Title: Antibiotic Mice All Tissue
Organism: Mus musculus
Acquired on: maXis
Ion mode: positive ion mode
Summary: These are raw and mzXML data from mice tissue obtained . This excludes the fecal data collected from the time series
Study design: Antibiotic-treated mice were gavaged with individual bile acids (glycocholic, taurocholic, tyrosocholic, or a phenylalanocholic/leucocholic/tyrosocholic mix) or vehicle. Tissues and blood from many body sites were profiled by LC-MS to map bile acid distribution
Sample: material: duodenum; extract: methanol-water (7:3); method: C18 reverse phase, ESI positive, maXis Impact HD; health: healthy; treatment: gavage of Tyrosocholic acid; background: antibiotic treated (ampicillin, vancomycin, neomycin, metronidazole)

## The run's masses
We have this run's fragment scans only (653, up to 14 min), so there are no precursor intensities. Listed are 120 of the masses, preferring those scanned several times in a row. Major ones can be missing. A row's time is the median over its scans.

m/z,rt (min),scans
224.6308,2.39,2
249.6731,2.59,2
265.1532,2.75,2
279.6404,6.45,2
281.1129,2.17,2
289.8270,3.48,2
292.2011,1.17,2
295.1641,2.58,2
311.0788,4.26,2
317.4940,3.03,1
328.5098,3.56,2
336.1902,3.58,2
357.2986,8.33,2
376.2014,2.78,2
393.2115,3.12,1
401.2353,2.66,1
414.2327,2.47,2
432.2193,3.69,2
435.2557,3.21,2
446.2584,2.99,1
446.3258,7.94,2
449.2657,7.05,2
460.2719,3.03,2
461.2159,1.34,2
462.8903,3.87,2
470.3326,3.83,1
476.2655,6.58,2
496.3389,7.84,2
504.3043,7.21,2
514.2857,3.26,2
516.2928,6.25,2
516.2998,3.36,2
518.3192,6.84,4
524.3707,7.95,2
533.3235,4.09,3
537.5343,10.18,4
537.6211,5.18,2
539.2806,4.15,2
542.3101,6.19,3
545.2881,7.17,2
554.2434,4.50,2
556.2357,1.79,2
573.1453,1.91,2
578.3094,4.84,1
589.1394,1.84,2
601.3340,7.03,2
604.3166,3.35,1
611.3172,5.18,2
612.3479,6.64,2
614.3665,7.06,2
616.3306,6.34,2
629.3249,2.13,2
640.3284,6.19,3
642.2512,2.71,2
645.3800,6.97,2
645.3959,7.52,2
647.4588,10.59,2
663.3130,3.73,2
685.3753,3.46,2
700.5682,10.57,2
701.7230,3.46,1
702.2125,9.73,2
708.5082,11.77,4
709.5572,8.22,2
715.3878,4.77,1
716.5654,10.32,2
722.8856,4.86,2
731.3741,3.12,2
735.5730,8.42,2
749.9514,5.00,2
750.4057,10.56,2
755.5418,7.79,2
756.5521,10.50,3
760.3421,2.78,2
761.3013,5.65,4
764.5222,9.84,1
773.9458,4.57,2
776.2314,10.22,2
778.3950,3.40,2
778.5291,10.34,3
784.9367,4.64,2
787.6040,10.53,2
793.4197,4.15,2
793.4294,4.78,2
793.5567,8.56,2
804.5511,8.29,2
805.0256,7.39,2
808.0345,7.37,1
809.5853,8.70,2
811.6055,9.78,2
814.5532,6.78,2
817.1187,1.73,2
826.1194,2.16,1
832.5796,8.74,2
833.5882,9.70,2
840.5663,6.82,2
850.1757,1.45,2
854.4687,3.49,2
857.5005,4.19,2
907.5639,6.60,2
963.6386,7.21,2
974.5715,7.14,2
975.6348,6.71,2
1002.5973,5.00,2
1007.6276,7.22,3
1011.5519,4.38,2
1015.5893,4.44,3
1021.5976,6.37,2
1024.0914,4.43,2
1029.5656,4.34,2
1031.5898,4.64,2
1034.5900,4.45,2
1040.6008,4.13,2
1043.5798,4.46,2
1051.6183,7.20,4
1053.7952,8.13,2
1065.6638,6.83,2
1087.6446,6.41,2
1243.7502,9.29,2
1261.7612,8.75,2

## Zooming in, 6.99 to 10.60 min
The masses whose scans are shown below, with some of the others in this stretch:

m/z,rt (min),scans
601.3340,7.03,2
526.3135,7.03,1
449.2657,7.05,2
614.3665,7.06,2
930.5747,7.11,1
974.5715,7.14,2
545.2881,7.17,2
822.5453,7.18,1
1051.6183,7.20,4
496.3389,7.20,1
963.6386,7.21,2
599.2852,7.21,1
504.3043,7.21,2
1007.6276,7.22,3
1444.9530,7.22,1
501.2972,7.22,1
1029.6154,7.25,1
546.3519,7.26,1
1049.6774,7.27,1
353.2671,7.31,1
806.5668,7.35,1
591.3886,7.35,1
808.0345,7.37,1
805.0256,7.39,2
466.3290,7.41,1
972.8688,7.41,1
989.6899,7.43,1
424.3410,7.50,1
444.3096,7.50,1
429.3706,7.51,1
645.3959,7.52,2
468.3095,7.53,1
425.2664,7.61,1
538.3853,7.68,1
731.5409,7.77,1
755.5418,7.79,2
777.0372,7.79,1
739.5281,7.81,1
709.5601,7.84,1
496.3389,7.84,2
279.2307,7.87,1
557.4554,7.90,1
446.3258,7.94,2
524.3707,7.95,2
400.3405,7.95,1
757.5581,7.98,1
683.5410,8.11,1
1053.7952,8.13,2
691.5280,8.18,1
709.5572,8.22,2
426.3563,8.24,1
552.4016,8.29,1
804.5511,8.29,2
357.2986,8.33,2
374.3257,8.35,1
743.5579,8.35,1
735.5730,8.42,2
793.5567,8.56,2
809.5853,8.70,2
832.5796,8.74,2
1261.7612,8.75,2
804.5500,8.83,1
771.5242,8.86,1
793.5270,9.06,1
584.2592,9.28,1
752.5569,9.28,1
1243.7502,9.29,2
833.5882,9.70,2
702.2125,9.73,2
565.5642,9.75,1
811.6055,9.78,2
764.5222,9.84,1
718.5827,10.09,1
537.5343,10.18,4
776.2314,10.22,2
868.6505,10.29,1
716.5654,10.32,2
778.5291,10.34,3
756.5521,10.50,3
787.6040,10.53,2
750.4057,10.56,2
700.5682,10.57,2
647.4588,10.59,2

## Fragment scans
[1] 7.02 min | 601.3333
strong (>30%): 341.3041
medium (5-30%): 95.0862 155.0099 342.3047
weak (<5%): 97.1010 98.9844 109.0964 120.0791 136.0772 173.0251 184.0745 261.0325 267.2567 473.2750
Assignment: Probably LPI 18:0, C27H53O12P, as [M+H]+.
Fragment ions:
- 341.3041 C21H41O3+
- 155.0099 C3H8O5P+
- 95.0862 C7H11+

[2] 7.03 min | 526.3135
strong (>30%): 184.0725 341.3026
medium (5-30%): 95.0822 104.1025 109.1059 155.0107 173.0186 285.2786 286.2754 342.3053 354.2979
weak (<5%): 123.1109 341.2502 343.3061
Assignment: A weak lead: LPS 18:0, C24H48NO9P, [M+H]+.
Fragment ions:
- 354.2979 C21H40NO3+ (loss of C3H9O6P)
- 341.3026 C21H41O3+ (loss of C3H8NO6P)
- 285.2786 C18H37O2+
- 184.0725 C5H15NO4P+
- 155.0107 C3H8O5P+

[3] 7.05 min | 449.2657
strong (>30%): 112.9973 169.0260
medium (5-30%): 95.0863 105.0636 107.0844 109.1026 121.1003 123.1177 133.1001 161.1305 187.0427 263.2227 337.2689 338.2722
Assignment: [M+H]+ of C22H41O7P; a weak lead is CCCCCC=CCC=CCCCCCCCC(=O)OCC(O)COP(=O)(O)OC or something close to it. A better scan would help confirm this.
Fragment ions:
- 263.2227 C14H31O4+ (loss of C8H11O3P)
- 169.0260 C4H10O5P+
- 133.1001 C10H13+
- 121.1003 C9H13+
- 107.0844 C8H11+
- 95.0863 C7H11+

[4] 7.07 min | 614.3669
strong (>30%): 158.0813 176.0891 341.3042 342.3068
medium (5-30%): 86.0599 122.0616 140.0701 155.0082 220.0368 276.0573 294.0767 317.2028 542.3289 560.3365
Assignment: Precursor loses 3 H2O to 560.3365. Small ions: 158.0813 C7H12NO3+, 86.0599 C4H8NO+. No confident formula. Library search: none.

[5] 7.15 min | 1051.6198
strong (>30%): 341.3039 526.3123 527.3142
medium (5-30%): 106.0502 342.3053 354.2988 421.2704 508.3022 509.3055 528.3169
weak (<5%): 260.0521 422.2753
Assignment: Ion formula C48H97N2O18P2+; adduct and structure open. Some main peaks are unassigned, so the spectrum may be mixed.

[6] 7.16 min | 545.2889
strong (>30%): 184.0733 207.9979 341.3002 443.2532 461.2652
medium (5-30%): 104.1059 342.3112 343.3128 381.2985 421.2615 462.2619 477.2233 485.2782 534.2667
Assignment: Precursor loses C5H8 to 477.2233. Small ions: 104.1059 C5H14NO+. Often a marker: 104.1059 (choline); isomers are possible. No confident formula. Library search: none.

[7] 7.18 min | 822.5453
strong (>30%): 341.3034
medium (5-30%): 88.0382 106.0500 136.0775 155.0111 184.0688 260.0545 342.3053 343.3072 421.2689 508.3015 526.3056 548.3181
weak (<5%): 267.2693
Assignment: C42H81NO12P+; most likely C42H80NO12P as [M+H]+. No structure assigned. Likely class: Glycerophospholipids.
Fragment ions:
- 548.3181 C23H51NO11P+
- 508.3015 C24H47NO8P+
- 421.2689 C21H42O6P+
- 341.3034 C21H41O3+
- 260.0545 C13H10NO5+
- 106.0500 C3H8NO3+
- 88.0382 C3H6NO2+

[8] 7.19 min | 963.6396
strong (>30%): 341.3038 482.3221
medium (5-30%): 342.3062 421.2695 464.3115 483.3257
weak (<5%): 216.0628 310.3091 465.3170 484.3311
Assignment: Ion formula C46H97N2O14P2+; adduct and structure open. Likely class: Glycerophospholipids.
Fragment ions:
- 341.3038 C21H41O3+

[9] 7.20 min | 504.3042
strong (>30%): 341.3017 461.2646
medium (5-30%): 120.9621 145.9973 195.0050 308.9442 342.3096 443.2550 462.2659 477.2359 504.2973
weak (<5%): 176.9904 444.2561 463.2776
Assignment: Tentative: LPE 18:0 (C23H48NO7P, [M+Na]+). The spectrum gives chain length, not branching or attachment site. (lysophosphatidylethanolamine).
Fragment ions:
- 461.2646 C21H43NaO7P+ (loss of C2H5N)
- 443.2550 C21H41NaO6P+ (loss of C2H7NO)
- 341.3017 C21H41O3+ (loss of C2H7NNaO4P)
- 176.9904 C3H7NaO5P+
- 145.9973 C2H6NNaO3P+

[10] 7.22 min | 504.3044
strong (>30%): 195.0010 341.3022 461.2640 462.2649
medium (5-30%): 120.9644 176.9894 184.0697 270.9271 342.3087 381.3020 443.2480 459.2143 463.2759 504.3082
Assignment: A weak lead: LPE 18:0, C23H48NO7P, [M+Na]+.
Fragment ions:
- 504.3082 C23H48NNaO7P+ (precursor)
- 463.2759 C21H45NaO7P+ (loss of C2H3N)
- 461.2640 C21H43NaO7P+ (loss of C2H5N)
- 341.3022 C21H41O3+ (loss of C2H7NNaO4P)
- 195.0010 C3H9NaO6P+

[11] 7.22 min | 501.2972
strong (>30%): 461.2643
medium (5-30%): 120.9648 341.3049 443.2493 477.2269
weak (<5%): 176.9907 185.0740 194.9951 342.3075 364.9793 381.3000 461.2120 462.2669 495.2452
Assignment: Ion formula probably C24H47NaO7P+. This ion alone may not settle the call.

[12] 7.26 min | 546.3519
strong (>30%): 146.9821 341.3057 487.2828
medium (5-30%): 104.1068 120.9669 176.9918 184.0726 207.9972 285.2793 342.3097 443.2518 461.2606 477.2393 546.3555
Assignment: Probably LPC 18:0, C26H54NO7P, as [M+Na]+.
Fragment ions:
- 546.3555 C26H54NNaO7P+ (precursor)
- 461.2606 C21H43NaO7P+ (loss of C5H11N)
- 443.2518 C21H41NaO6P+ (loss of C5H13NO)
- 341.3057 C21H41O3+
- 285.2793 C18H37O2+
- 207.9972 C3H8NNaO6P+
- 176.9918 C3H7NaO5P+
- 146.9821 C2H5NaO4P+
- 120.9669 C2H2O4P+
- 104.1068 C5H14NO+

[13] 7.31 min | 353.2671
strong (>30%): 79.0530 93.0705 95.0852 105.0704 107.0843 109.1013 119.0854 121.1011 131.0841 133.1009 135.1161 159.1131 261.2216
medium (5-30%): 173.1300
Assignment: A weak lead: MG 18:3, C21H36O4, [M+H]+.
Fragment ions:
- 261.2216 C18H29O+ (loss of C3H8O3)
- 135.1161 C10H15+
- 133.1009 C10H13+
- 131.0841 C10H11+
- 121.1011 C9H13+
- 119.0854 C9H11+
- 109.1013 C8H13+
- 107.0843 C8H11+
- 105.0704 C8H9+
- 95.0852 C7H11+
- 93.0705 C7H9+
- 79.0530 C6H7+

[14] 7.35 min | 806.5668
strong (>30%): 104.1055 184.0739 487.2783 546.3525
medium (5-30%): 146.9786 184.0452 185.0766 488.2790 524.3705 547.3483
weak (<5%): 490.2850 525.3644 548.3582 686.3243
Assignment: C46H81NO8P+; most likely C46H80NO8P as [M+H]+. No structure assigned. Likely class: Glycerophospholipids. A better scan would help confirm this.
Fragment ions:
- 546.3525 C28H53NO7P+
- 487.2783 C25H44O7P+
- 104.1055 C5H14NO+

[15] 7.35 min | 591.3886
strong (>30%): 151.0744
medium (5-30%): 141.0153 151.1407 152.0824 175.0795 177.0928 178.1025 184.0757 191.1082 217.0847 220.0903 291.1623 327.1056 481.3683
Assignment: Ion formula probably C34H55O8+. A better scan would help confirm this.
Fragment ions:
- 327.1056 C15H19O8+
- 217.0847 C13H13O3+
- 152.0824 C9H12O2+•
- 151.0744 C9H11O2+

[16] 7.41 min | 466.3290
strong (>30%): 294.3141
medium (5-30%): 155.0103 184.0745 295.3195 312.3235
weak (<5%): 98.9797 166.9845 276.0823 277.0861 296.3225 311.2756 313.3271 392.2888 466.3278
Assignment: Probably LPE O-18:1, C23H48NO6P, as [M+H]+. A better scan would help confirm this.
Fragment ions:
- 466.3278 C23H49NO6P+ (precursor)
- 312.3235 C20H42NO+ (loss of C3H7O5P)
- 294.3141 C20H40N+ (loss of C3H9O6P)
- 155.0103 C3H8O5P+

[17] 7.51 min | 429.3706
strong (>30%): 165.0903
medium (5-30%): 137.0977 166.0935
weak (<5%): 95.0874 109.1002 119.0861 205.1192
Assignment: Ion formula probably C29H49O2+. A better scan would help confirm this.
Fragment ions:
- 165.0903 C10H13O2+

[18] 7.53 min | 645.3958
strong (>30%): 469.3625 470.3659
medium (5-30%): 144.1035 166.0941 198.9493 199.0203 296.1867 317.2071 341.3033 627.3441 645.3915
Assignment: C35H58NaO9+; most likely C35H58O9 as [M+Na]+. No structure assigned.
Fragment ions:
- 645.3915 C35H58NaO9+ (precursor)
- 469.3625 C29H50NaO3+ (loss of C6H8O6)
- 341.3033 C21H41O3+
- 317.2071 C18H30NaO3+
- 199.0203 C6H8NaO6+
- 198.9493 C4NaO8+

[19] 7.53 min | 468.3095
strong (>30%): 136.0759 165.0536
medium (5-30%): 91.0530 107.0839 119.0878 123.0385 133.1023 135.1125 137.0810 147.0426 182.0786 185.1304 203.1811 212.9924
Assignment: Probably FA 20:4 amide of tyrosine, C29H41NO4, as [M+H]+.
Fragment ions:
- 185.1304 C14H17+
- 165.0536 C9H9O3+
- 147.0426 C9H7O2+
- 136.0759 C8H10NO+
- 91.0530 C7H7+

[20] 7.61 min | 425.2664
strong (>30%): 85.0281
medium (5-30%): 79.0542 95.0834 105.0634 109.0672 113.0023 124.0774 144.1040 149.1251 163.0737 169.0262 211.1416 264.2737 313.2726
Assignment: [M+H]+ of C20H41O7P; a weak lead is CCCCCCCCCCCCCCCC(=O)OCC(O)COP(=O)(O)OC or something close to it. A better scan would help confirm this.
Fragment ions:
- 313.2726 C19H37O3+ (loss of CH5O4P)
- 169.0262 C4H10O5P+
- 163.0737 C10H11O2+
- 85.0281 C4H5O2+
- 79.0542 C6H7+

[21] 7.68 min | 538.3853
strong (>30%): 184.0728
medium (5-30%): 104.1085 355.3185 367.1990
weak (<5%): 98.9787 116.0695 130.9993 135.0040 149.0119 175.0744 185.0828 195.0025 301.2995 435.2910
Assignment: Probably LPC 19:0, C27H56NO7P, as [M+H]+.
Fragment ions:
- 355.3185 C22H43O3+ (loss of C5H14NO4P)
- 184.0728 C5H15NO4P+

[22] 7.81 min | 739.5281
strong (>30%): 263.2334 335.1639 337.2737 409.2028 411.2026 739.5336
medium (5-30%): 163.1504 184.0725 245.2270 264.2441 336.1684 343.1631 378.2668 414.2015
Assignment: No confident formula. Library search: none.

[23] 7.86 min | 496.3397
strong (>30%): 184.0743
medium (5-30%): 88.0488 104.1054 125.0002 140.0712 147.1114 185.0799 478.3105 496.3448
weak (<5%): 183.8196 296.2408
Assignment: lysophosphatidylcholine; LPC 16:0; C24H50NO7P; [M+H]+. The spectrum gives chain length, not branching or attachment site.
Fragment ions:
- 140.0712 C7H10NO2+
- 125.0002 C2H6O4P+
- 104.1054 C5H14NO+

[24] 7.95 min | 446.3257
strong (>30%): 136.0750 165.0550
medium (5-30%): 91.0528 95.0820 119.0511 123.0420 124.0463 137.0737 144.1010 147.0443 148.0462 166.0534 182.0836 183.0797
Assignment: Ion formula C27H44NO4+; adduct and structure open. Likely class: Carboxylic acids and derivatives.
Fragment ions:
- 183.0797 C13H11O+
- 165.0550 C9H9O3+
- 147.0443 C9H7O2+
- 144.1010 C7H14NO2+
- 136.0750 C8H10NO+
- 91.0528 C7H7+

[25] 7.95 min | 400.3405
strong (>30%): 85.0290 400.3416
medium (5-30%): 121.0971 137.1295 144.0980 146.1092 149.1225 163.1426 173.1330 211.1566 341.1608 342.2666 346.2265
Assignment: Ion formula probably C23H46NO4+. Likely class: Fatty Acyls.
Fragment ions:
- 400.3416 C23H46NO4+ (precursor)
- 173.1330 C13H17+
- 85.0290 C4H5O2+

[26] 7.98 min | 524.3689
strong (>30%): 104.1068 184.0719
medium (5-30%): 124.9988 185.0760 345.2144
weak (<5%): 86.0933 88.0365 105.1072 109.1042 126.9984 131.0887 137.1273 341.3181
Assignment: lysophosphatidylcholine; LPC 18:0; C26H54NO7P; [M+H]+. Branching and the place of the chain on the backbone are not determined.
Fragment ions:
- 184.0719 C5H15NO4P+
- 124.9988 C2H6O4P+
- 104.1068 C5H14NO+

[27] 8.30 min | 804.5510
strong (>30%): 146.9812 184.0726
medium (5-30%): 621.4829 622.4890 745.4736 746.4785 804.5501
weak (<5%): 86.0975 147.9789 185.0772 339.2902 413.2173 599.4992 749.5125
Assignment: Lipid PC 38:7 (C46H78NO8P, [M+H]+); chains and positions are not fixed.
Fragment ions:
- 745.4736 C43H70O8P+ (loss of C3H9N)
- 599.4992 C39H67O4+
- 184.0726 C5H15NO4P+

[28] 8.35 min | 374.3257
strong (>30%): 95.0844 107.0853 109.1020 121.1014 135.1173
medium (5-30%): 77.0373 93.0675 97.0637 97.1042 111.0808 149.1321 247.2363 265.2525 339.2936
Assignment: Probably MG 18:1, C21H40O4, as [M+NH4]+.
Fragment ions:
- 265.2525 C18H33O+
- 149.1321 C11H17+
- 135.1173 C10H15+
- 121.1014 C9H13+
- 111.0808 C7H11O+
- 109.1020 C8H13+
- 107.0853 C8H11+
- 97.0637 C6H9O+
- 95.0844 C7H11+
- 77.0373 C6H5+

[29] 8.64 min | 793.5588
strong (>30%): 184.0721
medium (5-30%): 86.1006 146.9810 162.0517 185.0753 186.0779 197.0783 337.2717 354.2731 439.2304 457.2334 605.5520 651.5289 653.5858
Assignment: Ion formula probably C45H79NO8P+.

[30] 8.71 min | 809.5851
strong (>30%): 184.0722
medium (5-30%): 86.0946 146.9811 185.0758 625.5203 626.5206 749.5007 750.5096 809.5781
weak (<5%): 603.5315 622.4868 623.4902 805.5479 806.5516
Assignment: Ion formula probably C45H82N2O8P+. This ion alone may not settle the call.
Fragment ions:
- 750.5096 C42H73NO8P+ (loss of C3H9N)
- 184.0722 C5H15NO4P+

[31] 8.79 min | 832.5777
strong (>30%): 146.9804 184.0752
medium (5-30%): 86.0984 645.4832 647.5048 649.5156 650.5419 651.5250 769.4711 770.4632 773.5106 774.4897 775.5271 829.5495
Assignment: C48H83NO8P+; most likely C48H82NO8P as [M+H]+. No structure assigned. Likely class: Glycerophospholipids.
Fragment ions:
- 775.5271 C45H76O8P+ (loss of C3H7N)
- 773.5106 C45H74O8P+ (loss of C3H9N)
- 645.4832 C36H70O7P+ (loss of C12H13NO)
- 184.0752 C12H10NO+

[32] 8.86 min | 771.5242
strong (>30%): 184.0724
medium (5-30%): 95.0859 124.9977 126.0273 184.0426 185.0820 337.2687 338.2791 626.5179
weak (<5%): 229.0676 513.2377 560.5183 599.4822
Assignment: C41H76N2O9P+; most likely C41H75N2O9P as [M+H]+. No structure assigned.
Ranked candidates:
- SM(d18:2(4E,14Z)/5-iso PGF2VI), CCCC=CCCCCCCCCC=CC(O)C(COP(=O)([O-])OCC[N+](C)(C)C)NC(=O)CC=CCC1C(O)CC(O)C1C=CC(O)CCCCC as [M+H]+ 0.10
- CCCCCCCCCCCC=CC(O)C(COP(=O)([O-])OCC[N+](C)(C)C)NC(=O)CCCC=CCC1C(=O)CC(O)C1C=CC(O)CCCCC as [M+H]+ 0.05
- SM(d16:1/6 keto-PGF1alpha), CCCCCCCCCCCC=CC(O)C(COP(=O)([O-])OCC[N+](C)(C)C)NC(=O)CCCCC(=O)CC1C(O)CC(O)C1C=CC(O)CCCCC as [M+H-H2O]+ 0.04
- none of these 0.81
Fragment ions:
- 338.2791 C17H41NO3P+
- 337.2687 C16H37N2O5+
- 184.0724 C5H15NO4P+
- 124.9977 C4HN2O3+
- 95.0859 C7H11+

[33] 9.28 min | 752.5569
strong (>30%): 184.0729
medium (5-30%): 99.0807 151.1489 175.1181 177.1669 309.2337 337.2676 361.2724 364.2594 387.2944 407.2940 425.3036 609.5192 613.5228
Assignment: Ion formula probably C43H79NO7P+. Likely class: Glycerophospholipids.
Fragment ions:
- 407.2940 C28H39O2+
- 361.2724 C23H37O3+
- 184.0729 C5H15NO4P+
- 99.0807 C6H11O+

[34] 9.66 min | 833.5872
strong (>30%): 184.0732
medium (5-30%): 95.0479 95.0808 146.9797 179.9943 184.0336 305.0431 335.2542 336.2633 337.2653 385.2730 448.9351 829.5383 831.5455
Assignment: Probably PC 40:7, C48H82NO8P, as [M+H]+. What was isolated is the M+1 isotope of that ion.

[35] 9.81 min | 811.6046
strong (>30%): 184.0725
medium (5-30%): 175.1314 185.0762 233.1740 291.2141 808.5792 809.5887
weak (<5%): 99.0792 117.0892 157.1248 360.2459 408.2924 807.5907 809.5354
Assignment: A weak lead: PC 38:4, C46H84NO8P, [M+H]+. What was isolated is the M+1 isotope of that ion.

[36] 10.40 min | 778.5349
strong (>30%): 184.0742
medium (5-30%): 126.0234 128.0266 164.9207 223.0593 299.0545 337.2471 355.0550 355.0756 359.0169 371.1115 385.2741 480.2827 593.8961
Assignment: Fragments are those of a phosphatidylcholine. Mass fits PC 36:6, C44H76NO8P, as [M+H]+.
Fragment ions:
- 385.2741 C25H37O3+
- 337.2471 C17H38O4P+
- 223.0593 C11H11O5+

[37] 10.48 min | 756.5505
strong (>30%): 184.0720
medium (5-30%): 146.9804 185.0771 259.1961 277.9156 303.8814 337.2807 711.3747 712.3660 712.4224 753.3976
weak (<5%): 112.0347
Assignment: Lipid PC 34:3 (C42H78NO8P, [M+H]+); chains and positions are not fixed.
Fragment ions:
- 184.0720 C5H15NO4P+

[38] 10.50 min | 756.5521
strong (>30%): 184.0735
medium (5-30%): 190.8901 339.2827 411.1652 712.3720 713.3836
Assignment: Level 3: PC 34:3 | C42H78NO8P | [M+H]+.
Fragment ions:
- 184.0735 C5H15NO4P+

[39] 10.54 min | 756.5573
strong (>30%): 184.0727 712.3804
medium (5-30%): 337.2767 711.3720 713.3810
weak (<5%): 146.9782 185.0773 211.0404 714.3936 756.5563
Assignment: Probably PC 34:3, C42H78NO8P, as [M+H]+.
Fragment ions:
- 756.5563 C42H79NO8P+ (precursor)
- 184.0727 C5H15NO4P+

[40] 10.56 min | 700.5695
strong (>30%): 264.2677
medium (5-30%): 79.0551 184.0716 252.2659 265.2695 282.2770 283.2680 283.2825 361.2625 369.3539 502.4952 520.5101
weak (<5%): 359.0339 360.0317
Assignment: Lipid: HexCer 18:1;O2/16:0 (C40H77NO8, [M+H]+).
Fragment ions:
- 520.5101 C34H66NO2+ (loss of C6H12O6)
- 502.4952 C34H64NO+ (loss of C6H14O7)
- 282.2770 C18H36NO+
- 264.2677 C18H34N+
- 252.2659 C17H34N+
- 79.0551 C6H7+

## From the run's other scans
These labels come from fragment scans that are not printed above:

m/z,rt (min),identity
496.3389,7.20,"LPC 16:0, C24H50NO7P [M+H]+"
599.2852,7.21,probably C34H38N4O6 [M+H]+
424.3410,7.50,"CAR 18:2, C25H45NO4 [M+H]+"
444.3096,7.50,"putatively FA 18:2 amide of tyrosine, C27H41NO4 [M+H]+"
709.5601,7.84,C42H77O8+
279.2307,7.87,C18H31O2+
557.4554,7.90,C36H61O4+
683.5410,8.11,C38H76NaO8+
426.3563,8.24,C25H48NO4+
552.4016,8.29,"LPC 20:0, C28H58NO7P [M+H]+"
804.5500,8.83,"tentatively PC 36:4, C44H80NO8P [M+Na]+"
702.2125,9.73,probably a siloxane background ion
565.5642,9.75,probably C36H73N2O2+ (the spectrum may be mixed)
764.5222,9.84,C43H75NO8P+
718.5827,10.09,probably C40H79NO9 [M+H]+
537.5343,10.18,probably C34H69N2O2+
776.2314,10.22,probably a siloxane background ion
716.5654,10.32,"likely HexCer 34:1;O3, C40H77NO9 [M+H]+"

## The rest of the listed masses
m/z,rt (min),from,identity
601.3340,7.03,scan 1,"likely LPI 18:0, C27H53O12P [M+H]+"
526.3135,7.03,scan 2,"tentatively LPS 18:0, C24H48NO9P [M+H]+"
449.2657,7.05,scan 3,"tentatively CCCCCC=CCC=CCCCCCCCC(=O)OCC(O)COP(=O)(O)OC or an isomer, C22H41O7P [M+H]+"
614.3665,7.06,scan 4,no label
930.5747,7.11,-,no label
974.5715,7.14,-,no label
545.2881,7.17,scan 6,no label
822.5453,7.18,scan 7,probably C42H80NO12P [M+H]+
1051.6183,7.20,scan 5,probably C48H97N2O18P2+ (the spectrum may be mixed)
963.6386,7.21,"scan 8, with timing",probably [2M+H]+ of the molecule that gives 504.3043 (tentatively LPE 18:0 or an isomer)
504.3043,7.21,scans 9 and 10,"tentatively LPE 18:0 or an isomer, C23H48NO7P [M+Na]+"
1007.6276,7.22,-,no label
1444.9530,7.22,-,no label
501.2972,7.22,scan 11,tentatively C24H47NaO7P+
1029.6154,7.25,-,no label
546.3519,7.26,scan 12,"likely LPC 18:0, C26H54NO7P [M+Na]+"
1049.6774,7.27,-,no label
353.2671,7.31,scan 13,"tentatively MG 18:3, C21H36O4 [M+H]+"
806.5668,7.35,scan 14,probably C46H80NO8P [M+H]+
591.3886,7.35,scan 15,tentatively C34H55O8+
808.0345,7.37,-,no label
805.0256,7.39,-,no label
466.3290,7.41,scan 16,"likely LPE O-18:1, C23H48NO6P [M+H]+"
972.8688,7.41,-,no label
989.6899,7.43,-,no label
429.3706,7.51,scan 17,tentatively C29H49O2+
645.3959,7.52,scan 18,probably C35H58O9 [M+Na]+
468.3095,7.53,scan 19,"likely FA 20:4 amide of tyrosine, C29H41NO4 [M+H]+"
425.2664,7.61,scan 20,"tentatively CCCCCCCCCCCCCCCC(=O)OCC(O)COP(=O)(O)OC or an isomer, C20H41O7P [M+H]+"
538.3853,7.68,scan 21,"likely LPC 19:0, C27H56NO7P [M+H]+"
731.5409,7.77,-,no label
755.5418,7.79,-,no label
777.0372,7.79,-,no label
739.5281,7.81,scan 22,no label
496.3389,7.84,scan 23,"LPC 16:0, C24H50NO7P [M+H]+"
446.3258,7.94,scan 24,C27H44NO4+
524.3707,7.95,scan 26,"LPC 18:0, C26H54NO7P [M+H]+"
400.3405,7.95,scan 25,tentatively C23H46NO4+
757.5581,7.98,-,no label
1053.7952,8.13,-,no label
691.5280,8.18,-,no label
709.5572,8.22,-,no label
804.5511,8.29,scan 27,"PC 38:7, C46H78NO8P [M+H]+"
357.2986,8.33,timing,probably [M+H]+ of the molecule that gives 374.3257 (likely MG 18:1)
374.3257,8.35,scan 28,"likely MG 18:1, C21H40O4 [M+NH4]+"
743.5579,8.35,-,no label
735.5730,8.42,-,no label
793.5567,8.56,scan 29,perhaps an isotope peak of C45H79NO8P+
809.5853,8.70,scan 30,tentatively C45H82N2O8P+
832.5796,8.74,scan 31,probably C48H82NO8P [M+H]+
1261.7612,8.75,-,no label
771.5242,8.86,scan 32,probably C41H75N2O9P [M+H]+
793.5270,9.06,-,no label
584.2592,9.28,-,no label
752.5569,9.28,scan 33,tentatively C43H79NO7P+
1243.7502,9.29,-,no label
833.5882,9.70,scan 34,perhaps an isotope peak of C48H83NO8P+
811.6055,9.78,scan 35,perhaps an isotope peak of C46H85NO8P+
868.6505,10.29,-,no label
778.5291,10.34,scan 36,"PC 36:6, C44H76NO8P [M+H]+"
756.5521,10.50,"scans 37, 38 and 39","PC 34:3, C42H78NO8P [M+H]+"
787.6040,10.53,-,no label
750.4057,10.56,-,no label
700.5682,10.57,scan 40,"HexCer 18:1;O2/16:0, C40H77NO8 [M+H]+"
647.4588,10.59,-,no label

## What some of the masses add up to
- At 7.21 min, 2 masses probably come from one molecule, tentatively LPE 18:0 or an isomer (C23H48NO7P): 504.3043 [M+Na]+ and 963.6386 [2M+H]+.
- At 8.35 min, 2 masses probably come from one molecule, likely MG 18:1 (C21H40O4): 374.3257 [M+NH4]+ and 357.2986 [M+H]+.